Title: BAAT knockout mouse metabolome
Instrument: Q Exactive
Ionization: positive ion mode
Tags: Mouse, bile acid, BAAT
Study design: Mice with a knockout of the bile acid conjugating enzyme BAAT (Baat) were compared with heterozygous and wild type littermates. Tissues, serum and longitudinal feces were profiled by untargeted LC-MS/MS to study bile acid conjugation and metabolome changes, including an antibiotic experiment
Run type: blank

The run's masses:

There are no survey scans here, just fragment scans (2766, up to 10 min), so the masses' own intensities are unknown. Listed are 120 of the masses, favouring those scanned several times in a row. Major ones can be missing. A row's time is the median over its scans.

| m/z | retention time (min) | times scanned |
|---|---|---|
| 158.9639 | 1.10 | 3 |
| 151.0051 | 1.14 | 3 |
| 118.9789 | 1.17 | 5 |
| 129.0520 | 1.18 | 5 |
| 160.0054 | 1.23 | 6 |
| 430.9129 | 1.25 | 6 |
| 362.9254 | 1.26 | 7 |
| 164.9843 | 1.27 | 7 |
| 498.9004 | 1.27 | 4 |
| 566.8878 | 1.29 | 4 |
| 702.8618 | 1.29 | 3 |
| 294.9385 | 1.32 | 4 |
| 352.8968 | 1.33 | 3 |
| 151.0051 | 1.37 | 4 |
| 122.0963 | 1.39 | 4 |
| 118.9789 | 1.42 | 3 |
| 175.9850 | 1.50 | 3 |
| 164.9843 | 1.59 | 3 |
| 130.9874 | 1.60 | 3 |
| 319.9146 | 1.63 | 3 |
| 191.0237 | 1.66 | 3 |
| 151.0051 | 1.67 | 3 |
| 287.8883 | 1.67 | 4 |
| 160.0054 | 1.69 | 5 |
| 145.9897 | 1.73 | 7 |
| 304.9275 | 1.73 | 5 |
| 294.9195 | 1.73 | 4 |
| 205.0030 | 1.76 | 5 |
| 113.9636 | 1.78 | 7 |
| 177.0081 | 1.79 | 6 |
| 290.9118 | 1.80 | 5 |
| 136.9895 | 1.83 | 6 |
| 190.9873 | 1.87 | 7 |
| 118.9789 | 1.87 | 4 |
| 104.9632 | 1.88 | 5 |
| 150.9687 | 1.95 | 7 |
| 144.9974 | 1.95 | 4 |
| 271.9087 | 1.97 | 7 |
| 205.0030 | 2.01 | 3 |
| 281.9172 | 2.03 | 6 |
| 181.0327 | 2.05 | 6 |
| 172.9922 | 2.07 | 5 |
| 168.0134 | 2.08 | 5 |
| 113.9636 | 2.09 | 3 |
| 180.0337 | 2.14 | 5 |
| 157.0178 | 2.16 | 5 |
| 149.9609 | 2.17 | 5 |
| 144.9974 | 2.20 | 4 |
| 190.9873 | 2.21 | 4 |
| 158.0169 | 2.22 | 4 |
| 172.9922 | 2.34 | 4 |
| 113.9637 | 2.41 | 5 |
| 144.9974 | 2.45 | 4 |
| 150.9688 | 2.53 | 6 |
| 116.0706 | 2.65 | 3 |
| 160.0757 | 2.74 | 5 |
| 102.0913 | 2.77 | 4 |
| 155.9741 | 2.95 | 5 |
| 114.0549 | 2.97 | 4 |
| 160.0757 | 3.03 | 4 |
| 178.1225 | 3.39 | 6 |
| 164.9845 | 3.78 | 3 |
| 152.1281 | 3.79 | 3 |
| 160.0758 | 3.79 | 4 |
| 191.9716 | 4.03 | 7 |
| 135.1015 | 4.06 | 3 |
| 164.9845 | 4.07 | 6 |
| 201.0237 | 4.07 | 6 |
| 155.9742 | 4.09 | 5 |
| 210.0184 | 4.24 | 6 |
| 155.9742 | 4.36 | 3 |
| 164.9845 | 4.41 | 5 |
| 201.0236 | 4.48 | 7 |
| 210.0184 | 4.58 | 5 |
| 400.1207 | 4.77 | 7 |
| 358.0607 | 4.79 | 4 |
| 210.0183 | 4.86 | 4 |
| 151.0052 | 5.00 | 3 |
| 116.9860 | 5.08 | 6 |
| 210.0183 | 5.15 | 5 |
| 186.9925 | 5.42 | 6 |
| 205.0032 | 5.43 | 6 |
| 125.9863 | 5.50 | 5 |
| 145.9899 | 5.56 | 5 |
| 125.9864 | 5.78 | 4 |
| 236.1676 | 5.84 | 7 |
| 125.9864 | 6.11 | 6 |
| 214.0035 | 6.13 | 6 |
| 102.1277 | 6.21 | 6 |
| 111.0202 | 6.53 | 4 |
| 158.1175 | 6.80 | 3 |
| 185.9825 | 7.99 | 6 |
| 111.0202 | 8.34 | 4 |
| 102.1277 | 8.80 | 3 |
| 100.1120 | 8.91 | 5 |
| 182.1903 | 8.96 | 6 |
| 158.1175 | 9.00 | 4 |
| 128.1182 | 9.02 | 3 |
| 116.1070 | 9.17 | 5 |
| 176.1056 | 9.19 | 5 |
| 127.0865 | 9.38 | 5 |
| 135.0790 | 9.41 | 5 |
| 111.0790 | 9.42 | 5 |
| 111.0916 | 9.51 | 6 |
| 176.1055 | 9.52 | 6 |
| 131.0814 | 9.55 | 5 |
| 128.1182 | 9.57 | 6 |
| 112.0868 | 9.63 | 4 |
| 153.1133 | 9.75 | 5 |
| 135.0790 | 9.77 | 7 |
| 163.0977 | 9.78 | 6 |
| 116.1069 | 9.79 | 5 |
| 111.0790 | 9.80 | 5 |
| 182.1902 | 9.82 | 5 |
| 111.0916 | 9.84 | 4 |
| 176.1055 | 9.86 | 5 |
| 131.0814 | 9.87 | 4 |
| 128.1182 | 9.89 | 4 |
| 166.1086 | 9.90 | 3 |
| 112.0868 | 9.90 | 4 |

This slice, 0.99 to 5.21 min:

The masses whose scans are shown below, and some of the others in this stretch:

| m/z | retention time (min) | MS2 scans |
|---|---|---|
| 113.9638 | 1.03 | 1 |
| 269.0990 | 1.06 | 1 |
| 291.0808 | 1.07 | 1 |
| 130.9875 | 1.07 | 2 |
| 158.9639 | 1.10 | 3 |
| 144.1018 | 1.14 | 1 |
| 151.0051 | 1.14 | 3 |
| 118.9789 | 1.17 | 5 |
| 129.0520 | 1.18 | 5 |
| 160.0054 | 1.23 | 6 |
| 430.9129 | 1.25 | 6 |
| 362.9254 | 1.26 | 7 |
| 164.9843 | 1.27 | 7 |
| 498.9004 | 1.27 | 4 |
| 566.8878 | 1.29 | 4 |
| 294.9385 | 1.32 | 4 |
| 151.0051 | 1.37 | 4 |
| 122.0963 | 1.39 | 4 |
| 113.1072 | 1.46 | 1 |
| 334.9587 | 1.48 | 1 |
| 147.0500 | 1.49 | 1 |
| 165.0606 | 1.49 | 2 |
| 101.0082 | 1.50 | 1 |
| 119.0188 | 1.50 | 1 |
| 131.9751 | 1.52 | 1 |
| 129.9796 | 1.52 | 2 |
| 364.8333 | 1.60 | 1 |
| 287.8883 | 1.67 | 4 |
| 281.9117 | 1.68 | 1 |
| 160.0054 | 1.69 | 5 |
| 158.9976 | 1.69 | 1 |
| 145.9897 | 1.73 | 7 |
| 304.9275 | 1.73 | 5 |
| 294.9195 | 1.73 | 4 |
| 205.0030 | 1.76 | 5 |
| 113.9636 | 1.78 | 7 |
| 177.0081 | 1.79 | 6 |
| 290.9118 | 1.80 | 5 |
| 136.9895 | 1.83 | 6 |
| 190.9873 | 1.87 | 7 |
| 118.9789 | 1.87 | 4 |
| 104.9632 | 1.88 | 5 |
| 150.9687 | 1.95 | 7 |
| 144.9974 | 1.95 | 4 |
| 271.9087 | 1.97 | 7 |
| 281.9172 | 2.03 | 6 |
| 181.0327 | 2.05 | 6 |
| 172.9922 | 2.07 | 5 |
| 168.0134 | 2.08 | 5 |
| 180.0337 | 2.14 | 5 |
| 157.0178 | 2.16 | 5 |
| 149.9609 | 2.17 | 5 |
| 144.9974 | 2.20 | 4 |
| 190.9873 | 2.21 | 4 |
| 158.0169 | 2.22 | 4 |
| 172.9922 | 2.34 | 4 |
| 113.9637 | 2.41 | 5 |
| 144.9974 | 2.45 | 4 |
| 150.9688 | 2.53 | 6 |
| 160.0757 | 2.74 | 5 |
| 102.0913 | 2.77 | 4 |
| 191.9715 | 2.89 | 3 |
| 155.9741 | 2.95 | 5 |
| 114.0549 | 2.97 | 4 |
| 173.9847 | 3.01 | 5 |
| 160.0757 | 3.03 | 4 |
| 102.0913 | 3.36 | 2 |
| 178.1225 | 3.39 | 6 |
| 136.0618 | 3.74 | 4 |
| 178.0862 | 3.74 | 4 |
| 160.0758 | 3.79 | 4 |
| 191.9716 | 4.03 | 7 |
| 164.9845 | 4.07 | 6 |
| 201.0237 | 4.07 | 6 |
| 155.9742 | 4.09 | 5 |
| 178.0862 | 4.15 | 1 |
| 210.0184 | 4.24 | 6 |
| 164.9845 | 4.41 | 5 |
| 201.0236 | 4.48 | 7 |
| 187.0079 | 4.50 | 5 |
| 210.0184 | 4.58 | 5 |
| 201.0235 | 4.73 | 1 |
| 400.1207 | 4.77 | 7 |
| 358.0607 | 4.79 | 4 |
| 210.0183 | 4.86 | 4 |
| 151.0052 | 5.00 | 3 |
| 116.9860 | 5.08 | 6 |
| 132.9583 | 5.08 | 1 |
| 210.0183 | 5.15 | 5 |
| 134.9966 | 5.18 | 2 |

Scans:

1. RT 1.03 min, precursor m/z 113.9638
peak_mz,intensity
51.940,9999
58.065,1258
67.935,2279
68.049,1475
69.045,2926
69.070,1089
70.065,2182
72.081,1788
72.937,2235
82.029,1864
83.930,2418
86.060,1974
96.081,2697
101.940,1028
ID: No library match. No formula scored well.

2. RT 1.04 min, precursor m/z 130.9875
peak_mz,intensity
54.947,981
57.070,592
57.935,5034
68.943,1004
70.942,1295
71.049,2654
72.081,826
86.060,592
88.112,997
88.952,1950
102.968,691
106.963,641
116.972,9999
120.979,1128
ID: Likely inorganic or metal-containing ion.

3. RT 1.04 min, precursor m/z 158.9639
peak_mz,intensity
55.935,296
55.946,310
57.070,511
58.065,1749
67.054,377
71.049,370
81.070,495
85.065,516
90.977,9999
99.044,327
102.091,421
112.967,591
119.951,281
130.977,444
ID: Likely salt cluster ion. A better scan would help confirm this.

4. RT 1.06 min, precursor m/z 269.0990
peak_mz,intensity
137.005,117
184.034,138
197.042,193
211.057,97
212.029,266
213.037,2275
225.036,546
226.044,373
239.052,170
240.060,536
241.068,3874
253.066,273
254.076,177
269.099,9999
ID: Putatively 2,4-Diethyl-thioxanthen-9-one (C17H16OS, [M+H]+): CCc1cc(CC)c2sc3ccccc3c(=O)c2c1.
Peak formulas, by exact mass:
- 137.005 = C7H5OS+
- 197.042 = C13H9S+
- 211.057 = C14H11S+
- 213.037 = C13H9OS+
- 225.036 = C14H9OS+
- 239.052 = C15H11OS+
- 240.060 = C15H12OS+•
- 241.068 = C15H13OS+
- 269.099 = C17H17OS+ precursor

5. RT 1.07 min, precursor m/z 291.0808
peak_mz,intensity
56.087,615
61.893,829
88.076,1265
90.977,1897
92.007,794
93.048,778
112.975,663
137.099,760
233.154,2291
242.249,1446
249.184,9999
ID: Appears at about the same time as scan 4, and the two masses fit one molecule, C17H16OS, as [M+H]+ there and [M+Na]+ here. That would make the ion C17H16NaOS+.

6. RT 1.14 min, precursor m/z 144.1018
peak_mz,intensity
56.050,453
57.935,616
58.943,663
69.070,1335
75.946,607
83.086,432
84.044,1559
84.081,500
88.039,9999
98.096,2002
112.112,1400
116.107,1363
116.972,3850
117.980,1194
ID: The ion is C7H14NO2+.
Peak formulas, by exact mass:
- 56.050 = C3H6N+
- 69.070 = C5H9+
- 83.086 = C6H11+
- 84.044 = C4H6NO+
- 84.081 = C5H10N+
- 88.039 = C3H6NO2+
- 98.096 = C6H12N+
- 116.107 = C6H14NO+

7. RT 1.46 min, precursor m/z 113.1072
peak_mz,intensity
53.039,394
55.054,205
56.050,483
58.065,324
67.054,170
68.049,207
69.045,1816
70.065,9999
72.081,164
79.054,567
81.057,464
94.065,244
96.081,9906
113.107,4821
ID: Ion C6H13N2+, likely [M+H]+ of C6H12N2; structure open.
Possible structures for C6H12N2 [M+H]+ (probability):
- 2,4,5-trimethyl-2,3-dihydro-1H-imidazole, CC1=C(C)NC(C)N1 0.06
- 5,6-dimethyl-1,2,3,6-tetrahydropyrazine, CC1=NCCNC1C 0.06
- other 0.88
Peak formulas, by exact mass:
- 56.050 = C3H6N+
- 69.045 = C3H5N2+
- 70.065 = C4H8N+
- 96.081 = C6H10N+
- 113.107 = C6H13N2+ precursor

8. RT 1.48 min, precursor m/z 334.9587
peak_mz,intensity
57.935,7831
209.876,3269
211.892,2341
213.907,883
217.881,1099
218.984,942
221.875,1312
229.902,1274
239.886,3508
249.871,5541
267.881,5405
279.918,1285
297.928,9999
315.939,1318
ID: Likely inorganic or metal-containing ion.

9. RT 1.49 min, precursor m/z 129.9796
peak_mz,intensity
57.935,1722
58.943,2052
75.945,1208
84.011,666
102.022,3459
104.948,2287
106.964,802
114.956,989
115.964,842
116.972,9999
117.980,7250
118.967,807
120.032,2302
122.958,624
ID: Likely inorganic or metal-containing ion.

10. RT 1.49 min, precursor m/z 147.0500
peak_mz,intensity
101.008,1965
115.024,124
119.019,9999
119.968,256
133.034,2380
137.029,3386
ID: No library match. No formula scored well. Mass differences fit C2H4 to 119.019, C2H6O to 101.008.

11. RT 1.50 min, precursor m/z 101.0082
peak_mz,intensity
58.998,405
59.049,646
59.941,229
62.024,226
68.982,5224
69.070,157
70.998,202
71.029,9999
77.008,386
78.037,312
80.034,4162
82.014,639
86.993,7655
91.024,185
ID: Likely magnesium adduct ion: MgC3H4NNa+.

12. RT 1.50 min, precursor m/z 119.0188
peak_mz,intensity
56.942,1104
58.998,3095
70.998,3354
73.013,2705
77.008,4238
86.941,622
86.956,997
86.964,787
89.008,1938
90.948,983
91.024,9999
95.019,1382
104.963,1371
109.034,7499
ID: Likely magnesium adduct ion: MgC2H7O4+.

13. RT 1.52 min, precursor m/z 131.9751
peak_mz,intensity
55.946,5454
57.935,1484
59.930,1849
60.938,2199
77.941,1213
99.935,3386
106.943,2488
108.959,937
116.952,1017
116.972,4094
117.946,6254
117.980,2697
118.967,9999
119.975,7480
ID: Likely inorganic or metal-containing ion.

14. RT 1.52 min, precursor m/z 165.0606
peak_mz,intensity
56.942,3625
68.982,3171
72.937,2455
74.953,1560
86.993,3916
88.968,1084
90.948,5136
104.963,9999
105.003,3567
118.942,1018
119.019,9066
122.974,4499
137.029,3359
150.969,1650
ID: Likely magnesium adduct ion: MgC4H13O5+. A better scan would help confirm this.

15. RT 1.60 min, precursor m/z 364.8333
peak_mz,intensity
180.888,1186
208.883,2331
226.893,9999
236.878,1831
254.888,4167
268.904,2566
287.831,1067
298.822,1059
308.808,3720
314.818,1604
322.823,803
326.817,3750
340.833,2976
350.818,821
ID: Likely inorganic or metal-containing ion.

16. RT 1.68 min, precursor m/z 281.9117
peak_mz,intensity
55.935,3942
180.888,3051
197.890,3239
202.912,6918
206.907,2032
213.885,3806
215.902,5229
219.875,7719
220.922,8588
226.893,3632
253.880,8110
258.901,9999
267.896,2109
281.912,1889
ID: Likely inorganic or metal-containing ion.

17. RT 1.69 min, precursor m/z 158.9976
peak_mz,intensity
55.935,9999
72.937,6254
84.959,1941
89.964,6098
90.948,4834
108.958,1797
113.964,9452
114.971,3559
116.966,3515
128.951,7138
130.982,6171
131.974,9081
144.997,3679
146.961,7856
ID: Likely inorganic or metal-containing ion.

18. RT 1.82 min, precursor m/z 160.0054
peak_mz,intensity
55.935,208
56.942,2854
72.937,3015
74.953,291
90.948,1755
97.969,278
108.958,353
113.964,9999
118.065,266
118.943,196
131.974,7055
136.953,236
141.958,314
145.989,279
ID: Likely inorganic or metal-containing ion.

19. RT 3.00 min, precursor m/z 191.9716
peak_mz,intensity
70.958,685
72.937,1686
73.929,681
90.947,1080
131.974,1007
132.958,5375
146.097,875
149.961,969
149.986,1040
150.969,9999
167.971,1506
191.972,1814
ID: Likely inorganic or metal-containing ion.

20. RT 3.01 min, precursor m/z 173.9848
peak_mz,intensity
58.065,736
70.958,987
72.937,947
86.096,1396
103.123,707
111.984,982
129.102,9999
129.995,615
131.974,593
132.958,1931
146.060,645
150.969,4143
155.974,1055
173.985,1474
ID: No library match. No formula scored well. Mass differences fit H2O to 155.974.

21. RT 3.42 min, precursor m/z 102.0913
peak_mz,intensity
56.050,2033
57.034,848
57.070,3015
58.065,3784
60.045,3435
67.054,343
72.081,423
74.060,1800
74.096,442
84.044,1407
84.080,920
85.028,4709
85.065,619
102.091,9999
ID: The ion is C5H12NO+.
Peak formulas, by exact mass:
- 56.050 = C3H6N+
- 57.034 = C3H5O+
- 57.070 = C4H9+
- 58.065 = C3H8N+
- 60.045 = C2H6NO+
- 67.054 = C5H7+
- 72.081 = C4H10N+
- 74.060 = C3H8NO+
- 74.096 = C4H12N+
- 84.080 = C5H10N+
- 85.065 = C5H9O+
- 102.091 = C5H12NO+ precursor

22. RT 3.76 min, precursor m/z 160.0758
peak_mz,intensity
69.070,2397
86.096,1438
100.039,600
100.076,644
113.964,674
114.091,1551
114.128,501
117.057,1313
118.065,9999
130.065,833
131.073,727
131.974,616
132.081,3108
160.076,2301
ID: [M+H]+ of C10H9NO; best candidate, uncertain: Indole-3-acetaldehyde, O=CCc1c[nH]c2ccccc12. Class: Indoles and derivatives.
Possible structures for C10H9NO [M+H]+ (probability):
- Indole-3-acetaldehyde, O=CCc1c[nH]c2ccccc12 0.58
- other 0.42
Peak formulas, by exact mass:
- 117.057 = C8H7N+•
- 118.065 = C8H8N+
- 130.065 = C9H8N+
- 132.081 = C9H10N+
- 160.076 = C10H10NO+ precursor

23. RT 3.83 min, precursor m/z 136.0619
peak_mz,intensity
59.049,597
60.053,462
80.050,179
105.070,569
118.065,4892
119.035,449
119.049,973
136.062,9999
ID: Best ion formula, uncertain: C5H6N5+.

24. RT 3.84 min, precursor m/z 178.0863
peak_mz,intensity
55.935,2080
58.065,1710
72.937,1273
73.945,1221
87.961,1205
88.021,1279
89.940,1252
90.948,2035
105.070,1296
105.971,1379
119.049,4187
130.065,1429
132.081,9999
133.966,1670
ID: Ion C10H12NO2+, likely [M+H]+ of C10H11NO2; structure open.
Possible structures for C10H11NO2 [M+H]+ (probability):
- 1,2,3,4-Tetrahydroisoquinoline-3-carboxylic acid, O=C(O)C1Cc2ccccc2CN1 0.20
- other 0.80
Peak formulas, by exact mass:
- 58.065 = C3H8N+
- 105.070 = C8H9+
- 119.049 = C8H7O+
- 130.065 = C9H8N+
- 132.081 = C9H10N+

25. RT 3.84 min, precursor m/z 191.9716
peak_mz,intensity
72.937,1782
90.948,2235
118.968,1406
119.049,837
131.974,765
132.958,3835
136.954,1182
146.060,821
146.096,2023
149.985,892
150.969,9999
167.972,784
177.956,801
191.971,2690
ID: Likely inorganic or metal-containing ion.

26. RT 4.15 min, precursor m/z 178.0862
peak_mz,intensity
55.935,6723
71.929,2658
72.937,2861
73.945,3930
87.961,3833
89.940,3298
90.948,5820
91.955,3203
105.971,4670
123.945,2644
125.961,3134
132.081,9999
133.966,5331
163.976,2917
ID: Ion C10H12NO2+, likely [M+H]+ of C10H11NO2; structure open. Much of the strong signal is not assigned to this ion.

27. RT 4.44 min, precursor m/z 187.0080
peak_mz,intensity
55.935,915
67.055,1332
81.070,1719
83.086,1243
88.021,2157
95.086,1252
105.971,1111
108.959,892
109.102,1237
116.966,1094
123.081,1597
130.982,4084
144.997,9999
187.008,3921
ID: Likely inorganic or metal-containing ion. A better scan would help confirm this.

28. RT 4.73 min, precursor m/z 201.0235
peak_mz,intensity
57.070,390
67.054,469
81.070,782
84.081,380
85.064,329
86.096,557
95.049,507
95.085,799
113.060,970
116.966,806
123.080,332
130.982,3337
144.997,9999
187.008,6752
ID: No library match. No formula scored well. Small ions: 113.060 C6H9O2+, 81.070 C6H9+.

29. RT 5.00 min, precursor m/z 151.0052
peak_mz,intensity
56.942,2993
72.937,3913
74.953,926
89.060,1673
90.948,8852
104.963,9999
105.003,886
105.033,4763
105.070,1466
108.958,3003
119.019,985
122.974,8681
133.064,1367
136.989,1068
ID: Likely inorganic or metal-containing ion.

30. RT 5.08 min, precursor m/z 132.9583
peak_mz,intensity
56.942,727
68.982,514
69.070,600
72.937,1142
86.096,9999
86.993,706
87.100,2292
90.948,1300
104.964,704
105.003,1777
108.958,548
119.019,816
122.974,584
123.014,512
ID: Likely inorganic or metal-containing ion.

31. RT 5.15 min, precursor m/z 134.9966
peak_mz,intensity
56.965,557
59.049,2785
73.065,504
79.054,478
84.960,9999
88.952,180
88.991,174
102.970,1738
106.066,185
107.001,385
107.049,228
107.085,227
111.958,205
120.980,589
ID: Likely calcium adduct ion: CaC2H7O4+.

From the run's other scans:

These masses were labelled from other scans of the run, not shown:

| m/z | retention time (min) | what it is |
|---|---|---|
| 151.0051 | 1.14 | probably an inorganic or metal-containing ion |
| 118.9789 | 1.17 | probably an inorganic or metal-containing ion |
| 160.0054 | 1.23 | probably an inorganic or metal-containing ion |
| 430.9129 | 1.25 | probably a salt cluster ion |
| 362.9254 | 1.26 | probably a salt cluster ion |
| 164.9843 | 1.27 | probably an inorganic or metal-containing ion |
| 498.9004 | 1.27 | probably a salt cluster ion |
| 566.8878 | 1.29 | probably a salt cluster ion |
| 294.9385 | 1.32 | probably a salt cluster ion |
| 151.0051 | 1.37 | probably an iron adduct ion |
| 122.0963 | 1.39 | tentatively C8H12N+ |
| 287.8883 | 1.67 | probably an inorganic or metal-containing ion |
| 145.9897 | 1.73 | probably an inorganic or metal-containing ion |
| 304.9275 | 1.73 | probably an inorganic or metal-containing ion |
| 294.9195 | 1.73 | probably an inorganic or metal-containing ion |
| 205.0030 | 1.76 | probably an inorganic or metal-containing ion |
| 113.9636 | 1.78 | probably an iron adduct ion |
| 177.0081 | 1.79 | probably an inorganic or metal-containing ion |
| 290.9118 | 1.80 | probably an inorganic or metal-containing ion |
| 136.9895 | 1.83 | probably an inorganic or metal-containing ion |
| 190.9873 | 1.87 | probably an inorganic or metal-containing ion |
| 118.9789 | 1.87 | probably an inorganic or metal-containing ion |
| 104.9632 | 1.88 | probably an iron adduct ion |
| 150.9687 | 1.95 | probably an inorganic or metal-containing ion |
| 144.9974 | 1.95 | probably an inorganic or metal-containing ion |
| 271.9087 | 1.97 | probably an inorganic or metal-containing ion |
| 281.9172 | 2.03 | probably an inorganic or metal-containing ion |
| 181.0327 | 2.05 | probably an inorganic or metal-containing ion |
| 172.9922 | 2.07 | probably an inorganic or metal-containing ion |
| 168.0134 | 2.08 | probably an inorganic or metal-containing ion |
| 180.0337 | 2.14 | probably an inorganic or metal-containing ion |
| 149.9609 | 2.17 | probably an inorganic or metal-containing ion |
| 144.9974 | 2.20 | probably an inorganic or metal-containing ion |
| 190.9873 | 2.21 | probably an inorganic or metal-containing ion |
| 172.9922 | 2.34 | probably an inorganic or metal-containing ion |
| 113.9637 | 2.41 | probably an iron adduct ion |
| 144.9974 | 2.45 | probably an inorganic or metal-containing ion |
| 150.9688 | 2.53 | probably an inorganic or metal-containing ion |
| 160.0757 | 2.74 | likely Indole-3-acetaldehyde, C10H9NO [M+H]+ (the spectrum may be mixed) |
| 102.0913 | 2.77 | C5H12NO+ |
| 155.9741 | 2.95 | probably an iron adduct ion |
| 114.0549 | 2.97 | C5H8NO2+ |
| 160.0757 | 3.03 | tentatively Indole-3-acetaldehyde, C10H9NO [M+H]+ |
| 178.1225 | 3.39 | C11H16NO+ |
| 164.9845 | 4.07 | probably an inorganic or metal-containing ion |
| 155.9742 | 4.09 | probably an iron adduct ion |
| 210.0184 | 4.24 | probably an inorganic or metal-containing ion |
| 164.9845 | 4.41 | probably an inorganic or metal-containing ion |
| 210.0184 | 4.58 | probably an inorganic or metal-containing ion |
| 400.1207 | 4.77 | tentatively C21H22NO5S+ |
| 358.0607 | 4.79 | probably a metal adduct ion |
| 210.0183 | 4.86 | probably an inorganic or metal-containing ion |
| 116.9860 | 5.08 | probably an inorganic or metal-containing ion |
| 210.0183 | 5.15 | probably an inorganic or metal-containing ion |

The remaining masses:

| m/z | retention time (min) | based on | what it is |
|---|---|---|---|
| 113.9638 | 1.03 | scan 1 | unlabelled |
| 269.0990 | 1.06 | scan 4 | putatively 2,4-Diethyl-thioxanthen-9-one, C17H16OS [M+H]+, usually a lab contaminant |
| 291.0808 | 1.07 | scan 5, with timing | probably [M+Na]+ of the molecule that gives 269.0990 (putatively 2,4-Diethyl-thioxanthen-9-one), usually a lab contaminant |
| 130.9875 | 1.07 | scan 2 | probably an inorganic or metal-containing ion |
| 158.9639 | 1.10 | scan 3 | probably a salt cluster ion |
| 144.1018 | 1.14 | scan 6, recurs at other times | C7H14NO2+ (perhaps background, or a peak's tail) |
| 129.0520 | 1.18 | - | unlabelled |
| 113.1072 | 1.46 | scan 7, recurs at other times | probably C6H12N2 [M+H]+ (perhaps background, or a peak's tail) |
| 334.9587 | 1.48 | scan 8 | probably an inorganic or metal-containing ion |
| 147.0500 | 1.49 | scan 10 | unlabelled |
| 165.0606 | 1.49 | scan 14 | probably a magnesium adduct ion |
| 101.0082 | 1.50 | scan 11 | probably a magnesium adduct ion |
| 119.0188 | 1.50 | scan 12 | probably a magnesium adduct ion |
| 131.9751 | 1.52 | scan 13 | probably an inorganic or metal-containing ion |
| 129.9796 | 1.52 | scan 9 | probably an inorganic or metal-containing ion |
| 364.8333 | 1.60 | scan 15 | probably an inorganic or metal-containing ion |
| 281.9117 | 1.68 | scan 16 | probably an inorganic or metal-containing ion |
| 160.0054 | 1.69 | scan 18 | probably an inorganic or metal-containing ion |
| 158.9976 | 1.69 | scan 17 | probably an inorganic or metal-containing ion |
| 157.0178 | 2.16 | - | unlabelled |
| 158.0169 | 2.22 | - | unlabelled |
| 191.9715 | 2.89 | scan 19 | probably an inorganic or metal-containing ion |
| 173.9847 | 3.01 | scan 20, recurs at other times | unlabelled (perhaps background, or a peak's tail) |
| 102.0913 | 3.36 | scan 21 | C5H12NO+ |
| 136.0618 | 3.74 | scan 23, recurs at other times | tentatively C5H6N5+ (perhaps background, or a peak's tail) |
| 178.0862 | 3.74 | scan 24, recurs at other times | probably C10H11NO2 [M+H]+ (perhaps background, or a peak's tail) |
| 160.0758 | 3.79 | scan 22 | tentatively Indole-3-acetaldehyde, C10H9NO [M+H]+ |
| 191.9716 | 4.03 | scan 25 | probably an inorganic or metal-containing ion |
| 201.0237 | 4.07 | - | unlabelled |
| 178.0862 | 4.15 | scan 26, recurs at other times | probably C10H11NO2 [M+H]+ (the spectrum may be mixed) (perhaps background, or a peak's tail) |
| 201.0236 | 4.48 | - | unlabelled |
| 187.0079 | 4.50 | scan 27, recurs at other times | probably an inorganic or metal-containing ion (perhaps background, or a peak's tail) |
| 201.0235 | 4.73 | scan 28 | unlabelled |
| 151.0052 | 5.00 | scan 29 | probably an inorganic or metal-containing ion |
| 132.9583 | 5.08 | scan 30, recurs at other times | probably an inorganic or metal-containing ion (perhaps background, or a peak's tail) |
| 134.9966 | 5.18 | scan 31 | probably a calcium adduct ion |

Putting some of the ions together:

- At 1.06 min, 2 masses probably come from one molecule, putatively 2,4-Diethyl-thioxanthen-9-one (C17H16OS), usually a lab contaminant: 269.0990 [M+H]+ and 291.0808 [M+Na]+.